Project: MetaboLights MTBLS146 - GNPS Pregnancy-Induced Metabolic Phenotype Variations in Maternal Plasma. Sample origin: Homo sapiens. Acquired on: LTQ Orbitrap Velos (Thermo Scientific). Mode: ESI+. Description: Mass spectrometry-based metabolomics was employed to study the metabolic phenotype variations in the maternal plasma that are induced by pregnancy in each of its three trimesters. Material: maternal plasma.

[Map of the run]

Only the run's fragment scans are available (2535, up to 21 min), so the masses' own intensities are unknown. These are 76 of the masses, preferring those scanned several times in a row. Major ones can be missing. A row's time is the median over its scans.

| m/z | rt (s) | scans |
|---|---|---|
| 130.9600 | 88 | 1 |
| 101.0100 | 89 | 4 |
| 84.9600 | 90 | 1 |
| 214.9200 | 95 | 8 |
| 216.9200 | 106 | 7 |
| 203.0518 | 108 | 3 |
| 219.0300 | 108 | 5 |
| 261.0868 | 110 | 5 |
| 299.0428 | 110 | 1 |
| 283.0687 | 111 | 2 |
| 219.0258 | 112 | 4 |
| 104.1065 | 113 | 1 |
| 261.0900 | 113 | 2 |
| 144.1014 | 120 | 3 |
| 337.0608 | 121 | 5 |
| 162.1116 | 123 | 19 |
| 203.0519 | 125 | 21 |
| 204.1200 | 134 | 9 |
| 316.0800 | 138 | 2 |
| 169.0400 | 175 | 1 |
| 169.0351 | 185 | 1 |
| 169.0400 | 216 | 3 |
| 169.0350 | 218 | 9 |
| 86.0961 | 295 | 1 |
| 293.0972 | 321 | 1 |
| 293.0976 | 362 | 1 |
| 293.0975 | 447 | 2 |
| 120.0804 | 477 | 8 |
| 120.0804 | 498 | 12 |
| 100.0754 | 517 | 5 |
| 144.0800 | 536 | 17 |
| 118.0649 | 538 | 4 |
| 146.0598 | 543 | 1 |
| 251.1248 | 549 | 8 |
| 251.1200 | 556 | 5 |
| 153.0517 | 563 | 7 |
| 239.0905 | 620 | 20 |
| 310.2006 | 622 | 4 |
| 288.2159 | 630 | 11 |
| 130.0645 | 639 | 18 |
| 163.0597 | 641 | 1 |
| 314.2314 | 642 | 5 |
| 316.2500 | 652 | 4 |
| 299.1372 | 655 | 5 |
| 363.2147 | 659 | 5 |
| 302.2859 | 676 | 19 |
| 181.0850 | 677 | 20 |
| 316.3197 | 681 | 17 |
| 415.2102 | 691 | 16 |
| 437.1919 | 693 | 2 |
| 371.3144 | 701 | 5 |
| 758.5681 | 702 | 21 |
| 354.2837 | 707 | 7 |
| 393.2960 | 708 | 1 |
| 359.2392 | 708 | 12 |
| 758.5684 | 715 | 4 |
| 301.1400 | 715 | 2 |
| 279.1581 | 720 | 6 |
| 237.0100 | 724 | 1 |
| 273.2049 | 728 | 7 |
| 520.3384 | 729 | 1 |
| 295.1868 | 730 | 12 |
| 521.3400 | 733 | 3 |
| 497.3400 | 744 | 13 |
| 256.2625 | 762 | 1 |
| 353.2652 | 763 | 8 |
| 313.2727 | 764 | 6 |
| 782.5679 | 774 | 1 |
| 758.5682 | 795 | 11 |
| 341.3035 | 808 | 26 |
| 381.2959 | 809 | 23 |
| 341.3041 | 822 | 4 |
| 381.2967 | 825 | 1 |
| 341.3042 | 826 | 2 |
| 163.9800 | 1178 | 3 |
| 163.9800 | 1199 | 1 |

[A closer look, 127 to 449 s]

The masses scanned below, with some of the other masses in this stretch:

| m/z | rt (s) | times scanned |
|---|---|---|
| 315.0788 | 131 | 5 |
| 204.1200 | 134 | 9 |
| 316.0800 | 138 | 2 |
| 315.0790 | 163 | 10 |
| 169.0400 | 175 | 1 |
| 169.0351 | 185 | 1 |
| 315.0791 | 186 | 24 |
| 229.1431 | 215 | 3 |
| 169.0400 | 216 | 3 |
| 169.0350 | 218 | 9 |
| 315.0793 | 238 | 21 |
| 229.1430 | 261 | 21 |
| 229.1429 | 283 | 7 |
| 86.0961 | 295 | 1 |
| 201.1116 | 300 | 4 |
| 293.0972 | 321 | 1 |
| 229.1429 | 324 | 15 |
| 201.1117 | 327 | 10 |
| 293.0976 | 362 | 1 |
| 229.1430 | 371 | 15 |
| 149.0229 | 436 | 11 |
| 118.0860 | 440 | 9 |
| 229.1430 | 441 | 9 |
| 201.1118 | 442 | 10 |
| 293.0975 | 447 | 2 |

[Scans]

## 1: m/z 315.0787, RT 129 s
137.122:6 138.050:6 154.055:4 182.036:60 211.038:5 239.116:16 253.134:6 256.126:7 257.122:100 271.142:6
Best ion formula, uncertain: C10H16N2NaO8+. This scan alone may not settle the call. Much of the strong signal is not assigned to this ion.

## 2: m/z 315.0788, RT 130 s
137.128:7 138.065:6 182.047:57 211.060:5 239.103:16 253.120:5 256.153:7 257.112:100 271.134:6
Best ion formula, uncertain: C10H16N2NaO8+. This scan alone may not settle the call. Much of the strong signal is not assigned to this ion.

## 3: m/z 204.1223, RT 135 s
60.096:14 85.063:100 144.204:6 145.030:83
Best ion formula, uncertain: C9H18NO4+. This scan alone may not settle the call. Much of the strong signal is not assigned to this ion.

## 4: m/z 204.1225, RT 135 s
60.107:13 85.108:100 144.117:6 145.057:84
The ion is C9H18NO4+. This scan alone may not settle the call. Much of the strong signal is not assigned to this ion.

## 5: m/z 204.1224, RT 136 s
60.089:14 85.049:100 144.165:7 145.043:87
The ion is C9H18NO4+. This scan alone may not settle the call. Much of the strong signal is not assigned to this ion.

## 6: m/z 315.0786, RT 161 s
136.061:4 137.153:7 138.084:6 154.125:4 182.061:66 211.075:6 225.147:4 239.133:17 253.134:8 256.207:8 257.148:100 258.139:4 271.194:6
Best ion formula, uncertain: C10H16N2NaO8+. This scan alone may not settle the call. Much of the strong signal is not assigned to this ion.

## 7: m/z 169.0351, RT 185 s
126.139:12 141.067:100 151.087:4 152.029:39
Best ion formula, uncertain: C5H5N4O3+. This scan alone may not settle the call. Much of the strong signal is not assigned to this ion.

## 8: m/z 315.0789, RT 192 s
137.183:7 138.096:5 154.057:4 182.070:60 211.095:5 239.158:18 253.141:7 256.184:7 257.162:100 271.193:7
Best ion formula, uncertain: C10H16N2NaO8+. This scan alone may not settle the call. Much of the strong signal is not assigned to this ion.

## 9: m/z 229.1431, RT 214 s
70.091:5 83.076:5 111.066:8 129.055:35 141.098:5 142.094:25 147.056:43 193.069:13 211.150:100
The ion is C12H21O4+. This scan alone may not settle the call. Much of the strong signal is not assigned to this ion.

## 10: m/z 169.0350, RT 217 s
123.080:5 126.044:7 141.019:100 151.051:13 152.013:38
Best ion formula, uncertain: C5H5N4O3+. This scan alone may not settle the call. Much of the strong signal is not assigned to this ion.

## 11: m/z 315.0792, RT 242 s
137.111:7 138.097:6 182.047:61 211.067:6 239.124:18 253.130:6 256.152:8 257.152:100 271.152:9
Best ion formula, uncertain: C10H16N2NaO8+. This scan alone may not settle the call. Much of the strong signal is not assigned to this ion.

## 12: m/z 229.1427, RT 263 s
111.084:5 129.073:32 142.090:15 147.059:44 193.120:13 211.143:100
Best ion formula, uncertain: C12H21O4+. This scan alone may not settle the call. Much of the strong signal is not assigned to this ion.

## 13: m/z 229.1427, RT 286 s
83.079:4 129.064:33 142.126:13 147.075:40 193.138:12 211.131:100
C12H21O4+; most likely C12H20O4 as [M+H]+. No structure assigned. (p = 0.72).
Peaks:
211.131: C12H19O3+ (H2O lost)

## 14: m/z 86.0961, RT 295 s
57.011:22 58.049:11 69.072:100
The ion is C5H12N+. This scan alone may not settle the call.

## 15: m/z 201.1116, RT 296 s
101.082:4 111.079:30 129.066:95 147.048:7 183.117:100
Best ion formula, uncertain: C10H17O4+. This scan alone may not settle the call. Much of the strong signal is not assigned to this ion.

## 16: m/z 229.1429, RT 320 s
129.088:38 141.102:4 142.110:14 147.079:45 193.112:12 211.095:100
Best ion formula, uncertain: C12H21O4+. This scan alone may not settle the call. Much of the strong signal is not assigned to this ion.

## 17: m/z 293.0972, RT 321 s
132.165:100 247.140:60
Best ion formula, uncertain: C10H17N2O8+. Another ion of the same compound would help confirm this. Much of the strong signal is not assigned to this ion.

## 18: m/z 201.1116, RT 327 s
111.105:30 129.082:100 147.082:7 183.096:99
Best ion formula, uncertain: C10H17O4+. This scan alone may not settle the call. Much of the strong signal is not assigned to this ion.

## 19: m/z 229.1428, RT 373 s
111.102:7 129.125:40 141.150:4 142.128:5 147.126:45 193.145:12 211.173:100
Best ion formula, uncertain: C12H21O4+. This scan alone may not settle the call. Much of the strong signal is not assigned to this ion.

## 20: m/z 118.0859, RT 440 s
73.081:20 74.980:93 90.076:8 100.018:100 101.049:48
Best ion formula, uncertain: C5H12NO2+. This scan alone may not settle the call. Much of the strong signal is not assigned to this ion.

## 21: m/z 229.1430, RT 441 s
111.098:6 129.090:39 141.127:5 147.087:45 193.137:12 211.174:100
Best ion formula, uncertain: C12H21O4+. This scan alone may not settle the call. Much of the strong signal is not assigned to this ion.

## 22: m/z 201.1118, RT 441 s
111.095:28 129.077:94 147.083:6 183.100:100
Best ion formula, uncertain: C10H17O4+. This scan alone may not settle the call. Much of the strong signal is not assigned to this ion.

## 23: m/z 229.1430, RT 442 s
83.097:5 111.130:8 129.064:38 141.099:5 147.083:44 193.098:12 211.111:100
Best ion formula, uncertain: C12H21O4+. This scan alone may not settle the call. Much of the strong signal is not assigned to this ion.

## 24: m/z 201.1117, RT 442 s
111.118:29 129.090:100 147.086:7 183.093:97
Best ion formula, uncertain: C10H17O4+. This scan alone may not settle the call. (p = 0.69).
Peaks:
129.090: C7H13O2+ (C3H4O2 lost)
111.118: C8H15+ (C2H2O4 lost)

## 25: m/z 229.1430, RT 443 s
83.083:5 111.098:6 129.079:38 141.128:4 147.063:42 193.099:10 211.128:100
Best ion formula, uncertain: C12H21O4+. This scan alone may not settle the call. Much of the strong signal is not assigned to this ion.

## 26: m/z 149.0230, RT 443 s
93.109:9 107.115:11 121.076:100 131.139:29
Best ion formula, uncertain: C8H5O3+. This scan alone may not settle the call. Much of the strong signal is not assigned to this ion.

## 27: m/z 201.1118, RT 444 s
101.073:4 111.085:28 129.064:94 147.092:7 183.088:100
Best ion formula, uncertain: C10H17O4+. This scan alone may not settle the call. Much of the strong signal is not assigned to this ion.

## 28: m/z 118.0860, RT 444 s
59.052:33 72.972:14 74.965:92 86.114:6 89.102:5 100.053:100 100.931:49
Best ion formula, uncertain: C5H12NO2+. Much of the strong signal is not assigned to this ion.

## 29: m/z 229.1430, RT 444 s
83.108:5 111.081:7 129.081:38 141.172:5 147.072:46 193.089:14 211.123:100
The ion is C12H21O4+. This scan alone may not settle the call. Much of the strong signal is not assigned to this ion.

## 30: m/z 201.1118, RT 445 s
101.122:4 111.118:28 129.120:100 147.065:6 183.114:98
Best ion formula, uncertain: C10H17O4+. This scan alone may not settle the call. Much of the strong signal is not assigned to this ion.

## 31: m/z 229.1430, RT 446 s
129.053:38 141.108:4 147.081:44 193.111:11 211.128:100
C12H21O4+; most likely C12H20O4 as [M+H]+. No structure assigned. Much of the strong signal is not assigned to this ion.

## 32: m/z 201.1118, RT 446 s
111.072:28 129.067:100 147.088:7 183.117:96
Best ion formula, uncertain: C10H17O4+. This scan alone may not settle the call. Much of the strong signal is not assigned to this ion.

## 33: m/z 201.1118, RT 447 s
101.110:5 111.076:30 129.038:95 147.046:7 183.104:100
Best ion formula, uncertain: C10H17O4+. This scan alone may not settle the call. Much of the strong signal is not assigned to this ion.

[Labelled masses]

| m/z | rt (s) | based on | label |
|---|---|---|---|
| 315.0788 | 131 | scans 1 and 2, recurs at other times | tentatively C10H16N2NaO8+ (the spectrum may be mixed) (perhaps background, or a peak's tail) |
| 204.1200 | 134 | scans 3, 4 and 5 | tentatively C9H18NO4+ (the spectrum may be mixed) |
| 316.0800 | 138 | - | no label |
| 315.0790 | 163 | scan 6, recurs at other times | tentatively C10H16N2NaO8+ (the spectrum may be mixed) (perhaps background, or a peak's tail) |
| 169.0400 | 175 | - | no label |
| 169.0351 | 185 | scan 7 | tentatively C5H5N4O3+ (the spectrum may be mixed) |
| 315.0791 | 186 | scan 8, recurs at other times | tentatively C10H16N2NaO8+ (the spectrum may be mixed) (perhaps background, or a peak's tail) |
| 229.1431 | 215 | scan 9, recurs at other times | probably C12H21O4+ (the spectrum may be mixed) (perhaps background, or a peak's tail) |
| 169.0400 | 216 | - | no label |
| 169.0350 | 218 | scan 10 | tentatively C5H5N4O3+ (the spectrum may be mixed) |
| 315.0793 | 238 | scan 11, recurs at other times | tentatively C10H16N2NaO8+ (the spectrum may be mixed) (perhaps background, or a peak's tail) |
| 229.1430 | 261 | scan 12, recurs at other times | tentatively C12H21O4+ (the spectrum may be mixed) (perhaps background, or a peak's tail) |
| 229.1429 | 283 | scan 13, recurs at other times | probably C12H20O4 [M+H]+ (perhaps background, or a peak's tail) |
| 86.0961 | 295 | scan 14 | probably C5H12N+ |
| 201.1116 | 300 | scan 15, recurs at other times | tentatively C10H17O4+ (the spectrum may be mixed) (perhaps background, or a peak's tail) |
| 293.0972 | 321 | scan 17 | tentatively C10H17N2O8+ (the spectrum may be mixed) |
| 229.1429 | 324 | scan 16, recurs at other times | tentatively C12H21O4+ (the spectrum may be mixed) (perhaps background, or a peak's tail) |
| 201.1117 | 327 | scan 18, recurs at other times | tentatively C10H17O4+ (the spectrum may be mixed) (perhaps background, or a peak's tail) |
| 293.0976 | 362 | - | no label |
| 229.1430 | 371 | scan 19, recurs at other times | tentatively C12H21O4+ (the spectrum may be mixed) (perhaps background, or a peak's tail) |
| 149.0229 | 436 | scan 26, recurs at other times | tentatively C8H5O3+ (the spectrum may be mixed) (perhaps background, or a peak's tail) |
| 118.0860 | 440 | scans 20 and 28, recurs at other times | tentatively C5H12NO2+ (the spectrum may be mixed) (perhaps background, or a peak's tail) |
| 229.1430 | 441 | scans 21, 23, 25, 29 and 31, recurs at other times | probably C12H20O4 [M+H]+ (the spectrum may be mixed) (perhaps background, or a peak's tail) |
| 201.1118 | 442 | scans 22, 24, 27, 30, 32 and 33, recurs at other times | tentatively C10H17O4+ (the spectrum may be mixed) (perhaps background, or a peak's tail) |
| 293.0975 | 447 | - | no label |